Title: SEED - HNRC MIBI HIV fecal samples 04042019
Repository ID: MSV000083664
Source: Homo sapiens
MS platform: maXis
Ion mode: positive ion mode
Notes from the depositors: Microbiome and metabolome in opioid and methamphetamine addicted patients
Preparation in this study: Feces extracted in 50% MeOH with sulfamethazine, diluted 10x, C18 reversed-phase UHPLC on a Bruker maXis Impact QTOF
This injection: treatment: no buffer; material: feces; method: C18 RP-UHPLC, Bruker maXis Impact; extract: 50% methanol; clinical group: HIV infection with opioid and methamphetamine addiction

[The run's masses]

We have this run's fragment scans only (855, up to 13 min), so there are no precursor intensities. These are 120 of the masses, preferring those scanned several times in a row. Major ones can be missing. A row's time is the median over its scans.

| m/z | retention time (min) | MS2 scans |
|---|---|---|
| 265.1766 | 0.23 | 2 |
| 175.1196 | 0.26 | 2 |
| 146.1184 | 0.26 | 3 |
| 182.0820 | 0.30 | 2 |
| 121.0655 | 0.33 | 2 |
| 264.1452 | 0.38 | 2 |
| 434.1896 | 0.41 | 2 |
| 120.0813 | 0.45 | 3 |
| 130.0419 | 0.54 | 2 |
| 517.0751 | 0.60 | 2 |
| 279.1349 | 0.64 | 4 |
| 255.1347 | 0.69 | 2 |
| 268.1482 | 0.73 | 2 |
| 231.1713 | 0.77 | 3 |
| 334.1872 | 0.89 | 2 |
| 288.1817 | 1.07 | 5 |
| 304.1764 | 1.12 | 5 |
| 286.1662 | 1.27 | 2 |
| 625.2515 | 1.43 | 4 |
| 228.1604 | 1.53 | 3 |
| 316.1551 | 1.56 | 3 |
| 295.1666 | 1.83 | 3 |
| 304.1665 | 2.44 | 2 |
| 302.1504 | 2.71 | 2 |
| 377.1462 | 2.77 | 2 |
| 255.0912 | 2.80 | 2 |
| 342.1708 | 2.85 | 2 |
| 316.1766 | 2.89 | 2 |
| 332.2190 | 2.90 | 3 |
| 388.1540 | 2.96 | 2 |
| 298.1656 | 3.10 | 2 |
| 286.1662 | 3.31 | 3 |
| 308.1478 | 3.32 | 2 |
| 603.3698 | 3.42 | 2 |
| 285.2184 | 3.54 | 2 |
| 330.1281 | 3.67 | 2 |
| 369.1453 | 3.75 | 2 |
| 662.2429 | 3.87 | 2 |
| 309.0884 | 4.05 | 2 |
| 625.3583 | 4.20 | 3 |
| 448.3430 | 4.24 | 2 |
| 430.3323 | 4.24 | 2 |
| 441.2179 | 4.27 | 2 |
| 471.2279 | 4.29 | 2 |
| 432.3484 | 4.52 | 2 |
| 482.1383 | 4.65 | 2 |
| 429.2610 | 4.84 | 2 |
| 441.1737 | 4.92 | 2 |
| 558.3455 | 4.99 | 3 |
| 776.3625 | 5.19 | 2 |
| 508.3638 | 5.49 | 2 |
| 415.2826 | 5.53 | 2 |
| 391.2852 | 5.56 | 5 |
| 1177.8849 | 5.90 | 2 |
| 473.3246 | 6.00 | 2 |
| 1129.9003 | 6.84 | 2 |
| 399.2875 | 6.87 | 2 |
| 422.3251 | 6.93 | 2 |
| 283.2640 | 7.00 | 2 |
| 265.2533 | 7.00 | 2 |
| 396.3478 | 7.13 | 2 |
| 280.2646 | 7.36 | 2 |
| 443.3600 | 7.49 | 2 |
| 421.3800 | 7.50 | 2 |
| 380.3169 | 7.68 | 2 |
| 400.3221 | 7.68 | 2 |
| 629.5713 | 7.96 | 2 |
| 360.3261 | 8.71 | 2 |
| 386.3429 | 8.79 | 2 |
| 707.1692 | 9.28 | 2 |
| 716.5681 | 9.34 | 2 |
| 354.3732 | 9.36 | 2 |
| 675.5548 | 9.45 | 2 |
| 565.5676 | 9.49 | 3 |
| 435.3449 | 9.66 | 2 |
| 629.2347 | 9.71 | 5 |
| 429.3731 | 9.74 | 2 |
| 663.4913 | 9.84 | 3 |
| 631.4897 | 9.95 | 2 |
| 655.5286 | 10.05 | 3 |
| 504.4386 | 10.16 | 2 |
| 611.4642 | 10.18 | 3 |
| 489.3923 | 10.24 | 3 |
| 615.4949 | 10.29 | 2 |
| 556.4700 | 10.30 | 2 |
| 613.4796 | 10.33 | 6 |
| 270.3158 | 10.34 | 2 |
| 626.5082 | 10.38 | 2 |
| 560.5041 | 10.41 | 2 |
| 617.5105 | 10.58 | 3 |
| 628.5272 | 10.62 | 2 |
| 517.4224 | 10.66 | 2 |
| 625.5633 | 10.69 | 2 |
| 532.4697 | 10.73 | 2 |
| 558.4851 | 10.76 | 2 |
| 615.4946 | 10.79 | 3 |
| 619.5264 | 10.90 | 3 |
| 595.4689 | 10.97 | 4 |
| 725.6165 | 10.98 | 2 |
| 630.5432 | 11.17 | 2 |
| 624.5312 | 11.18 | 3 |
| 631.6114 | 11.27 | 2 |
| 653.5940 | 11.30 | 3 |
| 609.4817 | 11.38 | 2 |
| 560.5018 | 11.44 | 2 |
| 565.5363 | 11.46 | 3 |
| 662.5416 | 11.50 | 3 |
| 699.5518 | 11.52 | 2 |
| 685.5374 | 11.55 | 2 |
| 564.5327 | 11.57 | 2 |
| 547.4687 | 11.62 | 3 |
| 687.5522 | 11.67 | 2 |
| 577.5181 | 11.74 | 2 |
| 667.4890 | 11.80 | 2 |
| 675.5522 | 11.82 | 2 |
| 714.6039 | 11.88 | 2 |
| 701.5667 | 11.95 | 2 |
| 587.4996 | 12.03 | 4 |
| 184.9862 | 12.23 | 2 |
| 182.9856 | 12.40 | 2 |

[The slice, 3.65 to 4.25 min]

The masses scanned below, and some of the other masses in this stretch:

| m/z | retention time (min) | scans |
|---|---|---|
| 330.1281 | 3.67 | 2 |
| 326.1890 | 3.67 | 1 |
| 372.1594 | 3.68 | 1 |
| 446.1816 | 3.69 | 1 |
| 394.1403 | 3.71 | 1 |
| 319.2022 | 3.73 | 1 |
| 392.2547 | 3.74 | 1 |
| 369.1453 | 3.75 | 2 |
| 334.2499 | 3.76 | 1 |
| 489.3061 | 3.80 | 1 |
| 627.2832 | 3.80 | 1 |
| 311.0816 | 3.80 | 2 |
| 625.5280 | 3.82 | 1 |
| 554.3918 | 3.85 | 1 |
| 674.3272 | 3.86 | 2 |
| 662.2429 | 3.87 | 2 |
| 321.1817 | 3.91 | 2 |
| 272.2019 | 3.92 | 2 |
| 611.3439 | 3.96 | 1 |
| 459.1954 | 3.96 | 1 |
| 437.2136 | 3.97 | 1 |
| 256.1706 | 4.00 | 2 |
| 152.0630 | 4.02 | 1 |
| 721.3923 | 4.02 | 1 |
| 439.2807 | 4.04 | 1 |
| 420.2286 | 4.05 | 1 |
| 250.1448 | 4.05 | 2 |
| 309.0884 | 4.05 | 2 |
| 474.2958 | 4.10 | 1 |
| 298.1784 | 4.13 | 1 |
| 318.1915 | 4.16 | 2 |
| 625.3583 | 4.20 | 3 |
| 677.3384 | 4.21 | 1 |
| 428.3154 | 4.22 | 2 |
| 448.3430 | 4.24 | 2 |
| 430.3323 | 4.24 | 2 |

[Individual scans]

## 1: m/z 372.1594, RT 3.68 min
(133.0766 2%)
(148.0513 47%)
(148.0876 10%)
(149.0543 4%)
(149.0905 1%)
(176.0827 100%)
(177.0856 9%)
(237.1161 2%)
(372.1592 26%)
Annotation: C19H22ClN5O, seen as [M+H]+. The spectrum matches Trazodone, O=c1n(CCCN2CCN(c3cccc(Cl)c3)CC2)nc2ccccn12 (MSI level 2).
Fragment ions:
- 372.1592: C19H23ClN5O+ precursor
- 237.1161: C13H18ClN2+ (piece *CCCN1CCN(c2cccc(Cl)c2)CC1)
- 176.0827: C9H10N3O+ (piece *CCCn1nc2ccccn2c1=O)
- 148.0876: C8H10N3+
- 148.0513: C7H6N3O+ (piece *Cn1nc2ccccn2c1=O)
- 133.0766: C8H9N2+

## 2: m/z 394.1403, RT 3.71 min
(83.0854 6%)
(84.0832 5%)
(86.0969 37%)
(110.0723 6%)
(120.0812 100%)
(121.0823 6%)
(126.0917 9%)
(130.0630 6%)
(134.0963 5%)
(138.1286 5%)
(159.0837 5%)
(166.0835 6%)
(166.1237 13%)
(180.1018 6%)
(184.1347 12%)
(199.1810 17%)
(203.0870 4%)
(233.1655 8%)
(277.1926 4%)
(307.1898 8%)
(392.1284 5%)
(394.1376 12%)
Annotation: Appears at about the same time as scan 1, and the two masses fit one molecule, C19H22ClN5O, as [M+H]+ there and [M+Na]+ here. C19H22ClN5O, seen as [M+Na]+; assigned to Trazodone, O=c1n(CCCN2CCN(c3cccc(Cl)c3)CC2)nc2ccccn12. This ion alone may not settle the call. (p = 0.91).
Fragment ions:
- 394.1376: C19H22ClN5NaO+ precursor
- 233.1655: C14H21N2O+
- 203.0870: C16H11+
- 180.1018: C5H15ClN5+
- 166.1237: C10H16NO+
- 138.1286: C9H16N+
- 134.0963: C9H12N+
- 130.0630: C7H9NNa+
- 126.0917: C7H12NO+
- 120.0812: C8H10N+
- 110.0723: C5H8N3+
- 86.0969: C5H12N+
- 83.0854: C6H11+

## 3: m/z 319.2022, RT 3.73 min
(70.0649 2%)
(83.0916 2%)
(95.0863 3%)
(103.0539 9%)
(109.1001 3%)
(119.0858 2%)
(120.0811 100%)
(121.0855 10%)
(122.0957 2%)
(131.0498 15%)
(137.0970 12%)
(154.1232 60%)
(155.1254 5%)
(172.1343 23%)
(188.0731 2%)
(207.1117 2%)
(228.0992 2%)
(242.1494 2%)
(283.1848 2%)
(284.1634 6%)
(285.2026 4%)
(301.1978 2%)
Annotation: Likely formula C18H26N2O3 ([M+H]+, ion C18H27N2O3+). (p = 0.99).
Structure candidates for C18H26N2O3 [M+H]+, most likely first:
- NC(Cc1ccccc1)C(=O)NCC1(CC(=O)O)CCCCC1, p=46%
- not listed, p=54%
Fragment ions:
- 172.1343: C9H18NO2+
- 154.1232: C9H16NO+
- 137.0970: C9H13O+
- 131.0498: C9H7O+
- 120.0811: C8H10N+
- 103.0539: C8H7+

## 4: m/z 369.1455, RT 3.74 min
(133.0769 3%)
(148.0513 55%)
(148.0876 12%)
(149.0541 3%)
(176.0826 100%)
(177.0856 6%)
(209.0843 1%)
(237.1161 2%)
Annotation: Ion formula C20H21N2O5+; adduct and structure open. A better scan would help confirm this.

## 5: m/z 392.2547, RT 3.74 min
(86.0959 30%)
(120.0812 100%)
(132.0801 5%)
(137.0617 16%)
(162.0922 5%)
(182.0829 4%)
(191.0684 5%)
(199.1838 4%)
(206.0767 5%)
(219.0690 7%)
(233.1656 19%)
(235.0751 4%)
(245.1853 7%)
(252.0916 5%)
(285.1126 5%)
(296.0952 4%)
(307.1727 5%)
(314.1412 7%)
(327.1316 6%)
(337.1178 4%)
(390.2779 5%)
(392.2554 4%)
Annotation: Likely formula C21H33N3O4 ([M+H]+, ion C21H34N3O4+). A better scan would help confirm this. (p = 0.74).
Structure candidates for C21H33N3O4 [M+H]+, most likely first:
- Ile-Phe-Leu, CCC(C)C(N)C(=O)NC(Cc1ccccc1)C(=O)NC(CC(C)C)C(=O)O, p=8%
- Leu-Phe-Leu, CC(C)CC(N)C(=O)NC(Cc1ccccc1)C(=O)NC(CC(C)C)C(=O)O, p=7%
- Phe-Ile-Ile, CCC(C)C(NC(=O)C(NC(=O)C(N)Cc1ccccc1)C(C)CC)C(=O)O, p=6%
- Phe-Leu-Leu, CC(C)CC(NC(=O)C(CC(C)C)NC(=O)C(N)Cc1ccccc1)C(=O)O, p=6%
- Phe-Ile-Leu, CCC(C)C(NC(=O)C(N)Cc1ccccc1)C(=O)NC(CC(C)C)C(=O)O, p=5%
- not listed, p=68%
Fragment ions:
- 392.2554: C21H34N3O4+ precursor
- 233.1656: C14H21N2O+
- 182.0829: C9H12NO3+
- 162.0922: C10H12NO+
- 120.0812: C8H10N+
- 86.0959: C5H12N+

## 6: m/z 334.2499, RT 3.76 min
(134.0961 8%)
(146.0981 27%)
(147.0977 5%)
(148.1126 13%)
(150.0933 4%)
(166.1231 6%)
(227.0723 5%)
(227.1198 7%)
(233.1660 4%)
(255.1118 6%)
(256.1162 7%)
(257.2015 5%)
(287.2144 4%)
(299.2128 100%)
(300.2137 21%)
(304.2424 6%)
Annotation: Candidate ion formulas, none certain: C19H32N3O2+, score 0.27. Neutral losses: H2O + NH3 to 299.2128. Fragments with one fitting formula: 148.1126 C10H14N+, 134.0961 C9H12N+.

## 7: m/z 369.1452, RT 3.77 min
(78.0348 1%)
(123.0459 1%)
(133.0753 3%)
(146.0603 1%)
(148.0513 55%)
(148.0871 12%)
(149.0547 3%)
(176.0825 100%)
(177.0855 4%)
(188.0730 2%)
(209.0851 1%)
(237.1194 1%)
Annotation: Ion formula C20H21N2O5+; adduct and structure open. A better scan would help confirm this.

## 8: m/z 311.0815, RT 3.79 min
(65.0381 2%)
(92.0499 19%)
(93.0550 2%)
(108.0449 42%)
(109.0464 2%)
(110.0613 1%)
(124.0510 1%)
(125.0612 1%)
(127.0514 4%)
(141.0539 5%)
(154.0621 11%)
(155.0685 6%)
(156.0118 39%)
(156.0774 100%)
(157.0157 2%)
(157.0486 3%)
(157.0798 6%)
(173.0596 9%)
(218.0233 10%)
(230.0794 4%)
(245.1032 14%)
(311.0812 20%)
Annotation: [M+H]+ of C12H14N4O4S, probably Sulfadimethoxine, COc1cc(NS(=O)(=O)c2ccc(N)cc2)nc(OC)n1. (p = 0.79). Likely class: Benzene and substituted derivatives.
Structure candidates for C12H14N4O4S [M+H]+, most likely first:
- Sulfadimethoxine, COc1cc(NS(=O)(=O)c2ccc(N)cc2)nc(OC)n1, p=79%
- sulphamoprine, COc1cc(OC)nc(NS(=O)(=O)c2ccc(N)cc2)n1, p=9%
- Sulfadoxine, COc1ncnc(NS(=O)(=O)c2ccc(N)cc2)c1OC, p=5%
- not listed, p=7%
Fragment ions:
- 311.0812: C12H15N4O4S+ precursor
- 245.1032: C12H13N4O2+ loss of H2O2S
- 218.0233: C6H8N3O4S+ (piece *S(=O)(=O)Nc1cc(OC)nc(OC)n1)
- 156.0774: C6H10N3O2+ (piece *Nc1cc(OC)nc(OC)n1)
- 156.0118: C6H6NO2S+ (piece *S(=O)(=O)c1ccc(N)cc1)
- 154.0621: C6H8N3O2+ (piece *Nc1cc(OC)nc(OC)n1)
- 127.0514: C5H7N2O2+
- 108.0449: C6H6NO+
- 92.0499: C6H6N+ (piece *c1ccc(N)cc1)

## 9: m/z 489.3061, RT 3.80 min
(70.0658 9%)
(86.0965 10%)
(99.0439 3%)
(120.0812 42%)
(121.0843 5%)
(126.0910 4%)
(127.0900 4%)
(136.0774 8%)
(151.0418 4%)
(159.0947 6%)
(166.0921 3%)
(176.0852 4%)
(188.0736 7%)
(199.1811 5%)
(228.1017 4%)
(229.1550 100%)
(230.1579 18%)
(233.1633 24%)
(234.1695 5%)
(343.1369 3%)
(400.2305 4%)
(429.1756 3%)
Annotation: Likely formula C26H40N4O5 ([M+H]+, ion C26H41N4O5+). (p = 0.93).
Structure candidates for C26H40N4O5 [M+H]+, most likely first:
- CCC(C)C(NC(=O)C1CCCN1C(=O)C(NC(=O)C(N)Cc1ccccc1)C(C)CC)C(=O)O (in silico), p=7%
- CCC(C)C(NC(=O)C1CCCN1C(=O)C(CC(C)C)NC(=O)C(N)Cc1ccccc1)C(=O)O (in silico), p=5%
- CCC(C)C(NC(=O)C(N)Cc1ccccc1)C(=O)N1CCCC1C(=O)NC(CC(C)C)C(=O)O (in silico), p=4%
- not listed, p=84%
Fragment ions:
- 229.1550: C11H21N2O3+
- 199.1811: C11H23N2O+
- 120.0812: C8H10N+
- 86.0965: C5H12N+
- 70.0658: C4H8N+

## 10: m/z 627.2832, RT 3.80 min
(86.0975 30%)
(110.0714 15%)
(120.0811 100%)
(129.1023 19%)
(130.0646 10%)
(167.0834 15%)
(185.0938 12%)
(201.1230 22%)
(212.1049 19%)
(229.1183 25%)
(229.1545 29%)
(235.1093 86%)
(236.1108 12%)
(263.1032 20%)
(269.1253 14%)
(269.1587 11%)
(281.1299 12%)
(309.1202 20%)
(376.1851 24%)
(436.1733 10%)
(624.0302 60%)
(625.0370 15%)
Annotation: Fragments with one fitting formula: 120.0811 C8H10N+, 110.0714 C5H8N3+, 86.0975 C5H12N+.

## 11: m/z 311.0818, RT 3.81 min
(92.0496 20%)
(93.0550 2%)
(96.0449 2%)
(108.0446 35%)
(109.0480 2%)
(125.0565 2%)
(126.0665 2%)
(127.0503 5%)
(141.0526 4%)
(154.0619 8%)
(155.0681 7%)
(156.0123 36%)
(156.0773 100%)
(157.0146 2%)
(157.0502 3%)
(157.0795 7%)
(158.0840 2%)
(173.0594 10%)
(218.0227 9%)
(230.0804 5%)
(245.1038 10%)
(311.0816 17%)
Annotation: [M+H]+ of C12H14N4O4S, probably Sulfadimethoxine, COc1cc(NS(=O)(=O)c2ccc(N)cc2)nc(OC)n1. (p = 0.78). Likely class: Benzene and substituted derivatives.
Structure candidates for C12H14N4O4S [M+H]+, most likely first:
- Sulfadimethoxine, COc1cc(NS(=O)(=O)c2ccc(N)cc2)nc(OC)n1, p=78%
- sulphamoprine, COc1cc(OC)nc(NS(=O)(=O)c2ccc(N)cc2)n1, p=9%
- Sulfadoxine, COc1ncnc(NS(=O)(=O)c2ccc(N)cc2)c1OC, p=5%
- not listed, p=8%
Fragment ions:
- 311.0816: C12H15N4O4S+ precursor
- 245.1038: C12H13N4O2+ loss of H2O2S
- 218.0227: C6H8N3O4S+ (piece *S(=O)(=O)Nc1cc(OC)nc(OC)n1)
- 156.0773: C6H10N3O2+ (piece *Nc1cc(OC)nc(OC)n1)
- 156.0123: C6H6NO2S+ (piece *S(=O)(=O)c1ccc(N)cc1)
- 154.0619: C6H8N3O2+ (piece *Nc1cc(OC)nc(OC)n1)
- 127.0503: C5H7N2O2+
- 108.0446: C6H6NO+
- 92.0496: C6H6N+ (piece *c1ccc(N)cc1)

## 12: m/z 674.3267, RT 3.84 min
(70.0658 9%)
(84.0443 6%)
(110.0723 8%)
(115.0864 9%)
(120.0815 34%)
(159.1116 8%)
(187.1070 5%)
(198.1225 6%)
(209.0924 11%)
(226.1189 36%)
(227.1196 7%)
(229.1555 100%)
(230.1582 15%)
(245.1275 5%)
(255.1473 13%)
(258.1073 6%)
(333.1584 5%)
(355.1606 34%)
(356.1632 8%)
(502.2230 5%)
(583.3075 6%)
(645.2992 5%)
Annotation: Fragments with one fitting formula: 120.0815 C8H10N+, 115.0864 C5H11N2O+, 84.0443 C4H6NO+, 70.0658 C4H8N+.

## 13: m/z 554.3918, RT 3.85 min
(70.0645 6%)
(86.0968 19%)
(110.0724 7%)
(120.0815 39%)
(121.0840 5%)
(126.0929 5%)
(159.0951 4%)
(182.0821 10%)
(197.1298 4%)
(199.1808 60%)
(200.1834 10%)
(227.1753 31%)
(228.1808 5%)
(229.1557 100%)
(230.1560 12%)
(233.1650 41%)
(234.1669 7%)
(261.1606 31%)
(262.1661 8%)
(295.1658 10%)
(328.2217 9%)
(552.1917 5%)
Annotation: Likely formula C28H51N5O6 ([M+H]+, ion C28H52N5O6+). A better scan would help confirm this. (p = 0.87).
Fragment ions:
- 328.2217: C11H30N5O6+
- 295.1658: C15H23N2O4+
- 261.1606: C15H21N2O2+
- 233.1650: C14H21N2O+
- 230.1560: C15H20NO+
- 229.1557: C11H21N2O3+
- 199.1808: C11H23N2O+
- 182.0821: C9H12NO3+
- 120.0815: C8H10N+
- 110.0724: C5H8N3+
- 86.0968: C5H12N+
- 70.0645: C4H8N+

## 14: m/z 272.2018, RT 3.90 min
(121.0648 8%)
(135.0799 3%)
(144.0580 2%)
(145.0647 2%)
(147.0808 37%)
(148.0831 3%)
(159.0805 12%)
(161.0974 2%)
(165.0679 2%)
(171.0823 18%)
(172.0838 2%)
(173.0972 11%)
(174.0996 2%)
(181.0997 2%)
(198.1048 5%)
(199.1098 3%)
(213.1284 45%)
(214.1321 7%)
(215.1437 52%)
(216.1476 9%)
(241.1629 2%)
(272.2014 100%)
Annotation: Ion formula C18H26NO+; adduct and structure open. (p = 1.00).
Fragment ions:
- 272.2014: C18H26NO+ precursor
- 215.1437: C15H19O+ loss of C3H7N
- 213.1284: C15H17O+ loss of C3H9N
- 198.1048: C14H14O+•
- 173.0972: C12H13O+ loss of C6H13N
- 159.0805: C11H11O+
- 147.0808: C10H11O+
- 145.0647: C10H9O+
- 121.0648: C8H9O+

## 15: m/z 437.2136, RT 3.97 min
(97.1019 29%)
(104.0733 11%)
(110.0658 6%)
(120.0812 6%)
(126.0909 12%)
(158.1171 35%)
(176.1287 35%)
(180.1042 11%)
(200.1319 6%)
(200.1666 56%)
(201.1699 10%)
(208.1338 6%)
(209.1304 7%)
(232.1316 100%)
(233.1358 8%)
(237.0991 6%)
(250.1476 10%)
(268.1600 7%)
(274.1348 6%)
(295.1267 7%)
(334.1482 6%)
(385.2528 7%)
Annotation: Best ion formula, uncertain: C18H33N2O10+. (p = 0.58).
Structure candidates for C18H32N2O10 [M+H]+, most likely first:
- CCCC(C)(COC(=O)NC(C)C)COC(=O)NC1OC(C(=O)O)C(O)C(O)C1O, p=24%
- not listed, p=76%
Fragment ions:
- 237.0991: C9H17O7+
- 209.1304: C11H17N2O2+
- 208.1338: C12H18NO2+
- 176.1287: C8H18NO3+
- 120.0812: C8H10N+
- 97.1019: C7H13+

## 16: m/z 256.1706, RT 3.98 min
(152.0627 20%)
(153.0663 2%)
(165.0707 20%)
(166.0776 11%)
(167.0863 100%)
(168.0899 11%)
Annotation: Ion formula C17H22NO+; adduct and structure open. (p = 1.00).
Fragment ions:
- 167.0863: C13H11+ loss of C4H11NO
- 166.0776: C13H10+•
- 152.0627: C12H8+•

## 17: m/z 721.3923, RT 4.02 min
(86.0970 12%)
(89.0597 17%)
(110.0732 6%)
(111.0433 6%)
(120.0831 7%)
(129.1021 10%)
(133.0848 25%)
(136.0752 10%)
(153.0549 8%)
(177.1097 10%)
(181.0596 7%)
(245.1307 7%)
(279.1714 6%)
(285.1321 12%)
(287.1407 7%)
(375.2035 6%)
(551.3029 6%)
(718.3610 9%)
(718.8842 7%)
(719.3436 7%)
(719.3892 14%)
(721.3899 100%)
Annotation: Fragments with one fitting formula: 89.0597 C4H9O2+, 86.0970 C5H12N+.

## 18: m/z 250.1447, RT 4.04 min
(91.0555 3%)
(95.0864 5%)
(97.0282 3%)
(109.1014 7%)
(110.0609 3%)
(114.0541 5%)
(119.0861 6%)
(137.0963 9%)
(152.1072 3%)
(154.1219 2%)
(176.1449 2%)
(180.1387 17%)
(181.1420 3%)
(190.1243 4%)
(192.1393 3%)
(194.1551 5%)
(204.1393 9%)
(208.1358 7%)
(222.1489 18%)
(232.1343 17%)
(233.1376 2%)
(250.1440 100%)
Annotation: Ion formula C14H20NO3+; adduct and structure open. (p = 0.99).
Fragment ions:
- 250.1440: C14H20NO3+ precursor
- 232.1343: C14H18NO2+ loss of H2O
- 222.1489: C13H20NO2+ loss of CO
- 204.1393: C13H18NO+ loss of CH2O2
- 194.1551: C12H20NO+ loss of C2O2
- 192.1393: C12H18NO+ loss of C2H2O2
- 190.1243: C12H16NO+ loss of C2H4O2
- 180.1387: C11H18NO+ loss of C3H2O2
- 176.1449: C12H18N+ loss of C2H2O3
- 152.1072: C9H14NO+ loss of C5H6O2
- 137.0963: C9H13O+
- 119.0861: C9H11+
- 110.0609: C6H8NO+
- 109.1014: C8H13+
- 97.0282: C5H5O2+
- 95.0864: C7H11+
- 91.0555: C7H7+

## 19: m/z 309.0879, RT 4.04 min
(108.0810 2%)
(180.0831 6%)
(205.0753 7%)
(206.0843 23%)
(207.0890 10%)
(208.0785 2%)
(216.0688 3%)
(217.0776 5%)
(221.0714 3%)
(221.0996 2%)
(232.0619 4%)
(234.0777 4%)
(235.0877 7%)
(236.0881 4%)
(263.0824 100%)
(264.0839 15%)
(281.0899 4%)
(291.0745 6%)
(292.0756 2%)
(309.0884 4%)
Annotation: [M+H]+ of C17H12N2O4, probably Flazin, O=C(O)c1cc2c([nH]c3ccccc32)c(-c2ccc(CO)o2)n1. (p = 0.81). Likely class: Harmala alkaloids.
Structure candidates for C17H12N2O4 [M+H]+, most likely first:
- Flazin, O=C(O)c1cc2c([nH]c3ccccc32)c(-c2ccc(CO)o2)n1, p=81%
- not listed, p=19%
Fragment ions:
- 309.0884: C17H13N2O4+ precursor
- 263.0824: C16H11N2O2+ loss of CH2O2
- 235.0877: C15H11N2O+ loss of C2H2O3
- 217.0776: C15H9N2+ loss of C2H4O4
- 206.0843: C14H10N2+•

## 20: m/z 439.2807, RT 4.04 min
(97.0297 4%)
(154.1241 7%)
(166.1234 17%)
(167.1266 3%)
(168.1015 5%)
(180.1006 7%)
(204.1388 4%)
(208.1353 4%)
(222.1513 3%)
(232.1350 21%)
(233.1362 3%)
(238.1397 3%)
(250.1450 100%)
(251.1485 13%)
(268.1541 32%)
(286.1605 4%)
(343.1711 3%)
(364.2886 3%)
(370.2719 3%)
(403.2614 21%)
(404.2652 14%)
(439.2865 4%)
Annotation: Neutral losses: 2 H2O to 403.2614. Fragments with one fitting formula: 154.1241 C9H16NO+.

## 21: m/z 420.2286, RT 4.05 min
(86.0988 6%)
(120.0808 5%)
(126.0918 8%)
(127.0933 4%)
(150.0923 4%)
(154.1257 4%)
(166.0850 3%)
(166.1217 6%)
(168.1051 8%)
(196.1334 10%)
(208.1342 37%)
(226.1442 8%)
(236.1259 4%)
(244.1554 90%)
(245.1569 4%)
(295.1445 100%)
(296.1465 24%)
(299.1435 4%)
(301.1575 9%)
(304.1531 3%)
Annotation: Likely formula C25H29N3O3 ([M+H]+, ion C25H30N3O3+). A better scan would help confirm this. (p = 0.75).
Fragment ions:
- 301.1575: C17H21N2O3+
- 295.1445: C18H19N2O2+
- 226.1442: C12H20NO3+
- 208.1342: C12H18NO2+
- 196.1334: C11H18NO2+
- 126.0918: C7H12NO+
- 120.0808: C8H10N+

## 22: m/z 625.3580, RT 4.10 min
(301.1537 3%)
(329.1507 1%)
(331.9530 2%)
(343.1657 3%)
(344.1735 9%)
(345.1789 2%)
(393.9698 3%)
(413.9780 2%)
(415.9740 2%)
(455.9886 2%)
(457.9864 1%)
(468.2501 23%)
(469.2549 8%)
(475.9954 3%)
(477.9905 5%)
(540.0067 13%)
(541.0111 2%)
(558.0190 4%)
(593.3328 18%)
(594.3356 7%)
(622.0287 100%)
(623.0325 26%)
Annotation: Ion formula C34H49N4O7+; adduct and structure open. A better scan would help confirm this. Much of the strong signal is not assigned to this ion.

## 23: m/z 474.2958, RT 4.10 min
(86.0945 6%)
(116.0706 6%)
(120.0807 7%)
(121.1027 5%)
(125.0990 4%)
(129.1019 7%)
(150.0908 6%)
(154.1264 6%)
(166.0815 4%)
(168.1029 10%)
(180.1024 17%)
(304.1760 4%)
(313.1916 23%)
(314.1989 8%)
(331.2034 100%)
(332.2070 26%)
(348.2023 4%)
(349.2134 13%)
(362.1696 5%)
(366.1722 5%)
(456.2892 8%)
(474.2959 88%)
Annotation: Fragments with one fitting formula: 120.0807 C8H10N+, 116.0706 C5H10NO2+.

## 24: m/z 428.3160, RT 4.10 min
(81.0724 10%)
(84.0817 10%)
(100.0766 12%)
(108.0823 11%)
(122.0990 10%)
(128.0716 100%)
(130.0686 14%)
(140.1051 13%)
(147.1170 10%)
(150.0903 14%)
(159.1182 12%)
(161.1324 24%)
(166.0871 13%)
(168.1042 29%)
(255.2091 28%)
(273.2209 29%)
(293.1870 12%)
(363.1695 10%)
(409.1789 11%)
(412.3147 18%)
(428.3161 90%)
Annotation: Fragments with one fitting formula: 161.1324 C12H17+, 159.1182 C12H15+, 147.1170 C11H15+, 128.0716 C6H10NO2+, 100.0766 C5H10NO+, 84.0817 C5H10N+.

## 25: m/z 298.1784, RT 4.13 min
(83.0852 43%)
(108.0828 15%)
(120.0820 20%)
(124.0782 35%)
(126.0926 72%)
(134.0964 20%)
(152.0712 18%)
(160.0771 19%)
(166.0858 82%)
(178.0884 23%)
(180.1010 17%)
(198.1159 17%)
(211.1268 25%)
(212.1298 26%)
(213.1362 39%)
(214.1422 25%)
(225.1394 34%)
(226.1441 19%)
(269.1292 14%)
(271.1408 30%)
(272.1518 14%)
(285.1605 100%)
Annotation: Fragments with one fitting formula: 134.0964 C9H12N+, 126.0926 C7H12NO+, 120.0820 C8H10N+, 83.0852 C6H11+.

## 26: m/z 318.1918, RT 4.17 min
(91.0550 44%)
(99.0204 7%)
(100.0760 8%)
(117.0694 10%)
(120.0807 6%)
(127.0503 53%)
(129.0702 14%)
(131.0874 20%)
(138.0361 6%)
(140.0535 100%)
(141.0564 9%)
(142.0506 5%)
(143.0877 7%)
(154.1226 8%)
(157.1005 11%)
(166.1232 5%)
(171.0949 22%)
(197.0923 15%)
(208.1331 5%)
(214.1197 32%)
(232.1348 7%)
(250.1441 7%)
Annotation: Fragments with one fitting formula: 142.0506 C6H8NO3+, 127.0503 C5H7N2O2+, 91.0550 C7H7+.

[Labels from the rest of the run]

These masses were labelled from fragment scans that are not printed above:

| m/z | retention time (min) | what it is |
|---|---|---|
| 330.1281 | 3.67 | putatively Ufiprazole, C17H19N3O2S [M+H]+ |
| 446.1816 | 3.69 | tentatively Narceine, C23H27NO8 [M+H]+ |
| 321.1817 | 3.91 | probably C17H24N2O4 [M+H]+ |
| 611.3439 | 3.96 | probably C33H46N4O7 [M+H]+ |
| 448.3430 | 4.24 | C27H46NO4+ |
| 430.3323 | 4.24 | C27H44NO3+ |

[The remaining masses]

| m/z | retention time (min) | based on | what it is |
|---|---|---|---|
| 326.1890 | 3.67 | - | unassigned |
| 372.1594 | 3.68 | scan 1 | putatively Trazodone, C19H22ClN5O [M+H]+ |
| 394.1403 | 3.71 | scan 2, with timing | probably [M+Na]+ of the molecule that gives 372.1594 (putatively Trazodone) |
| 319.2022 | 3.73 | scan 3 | probably C18H26N2O3 [M+H]+ |
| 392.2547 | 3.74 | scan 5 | probably C21H33N3O4 [M+H]+ |
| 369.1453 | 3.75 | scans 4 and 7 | probably C20H21N2O5+ |
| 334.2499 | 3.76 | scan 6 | unassigned |
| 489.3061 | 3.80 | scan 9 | probably C26H40N4O5 [M+H]+ |
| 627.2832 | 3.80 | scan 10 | unassigned |
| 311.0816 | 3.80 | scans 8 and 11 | likely Sulfadimethoxine, C12H14N4O4S [M+H]+, often an added standard |
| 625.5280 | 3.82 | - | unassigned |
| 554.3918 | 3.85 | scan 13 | probably C28H51N5O6 [M+H]+ |
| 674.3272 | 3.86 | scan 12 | unassigned |
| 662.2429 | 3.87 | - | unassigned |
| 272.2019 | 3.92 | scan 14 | C18H26NO+ |
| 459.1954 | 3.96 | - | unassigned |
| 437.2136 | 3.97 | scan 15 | tentatively C18H33N2O10+ |
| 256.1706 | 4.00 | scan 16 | C17H22NO+ |
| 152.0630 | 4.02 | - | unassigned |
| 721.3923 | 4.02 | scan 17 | unassigned |
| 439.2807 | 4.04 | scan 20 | unassigned |
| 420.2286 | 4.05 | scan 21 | probably C25H29N3O3 [M+H]+ |
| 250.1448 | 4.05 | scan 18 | C14H20NO3+ |
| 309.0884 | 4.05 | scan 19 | likely Flazin, C17H12N2O4 [M+H]+ |
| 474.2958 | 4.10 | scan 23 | unassigned |
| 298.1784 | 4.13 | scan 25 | unassigned |
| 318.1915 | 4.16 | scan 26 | unassigned |
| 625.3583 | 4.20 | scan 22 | probably C34H49N4O7+ (the spectrum may be mixed) |
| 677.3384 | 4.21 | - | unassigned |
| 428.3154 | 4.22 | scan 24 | unassigned |

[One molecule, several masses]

- At 3.68 min, 2 masses probably come from one molecule, putatively Trazodone (C19H22ClN5O): 372.1594 [M+H]+ and 394.1403 [M+Na]+.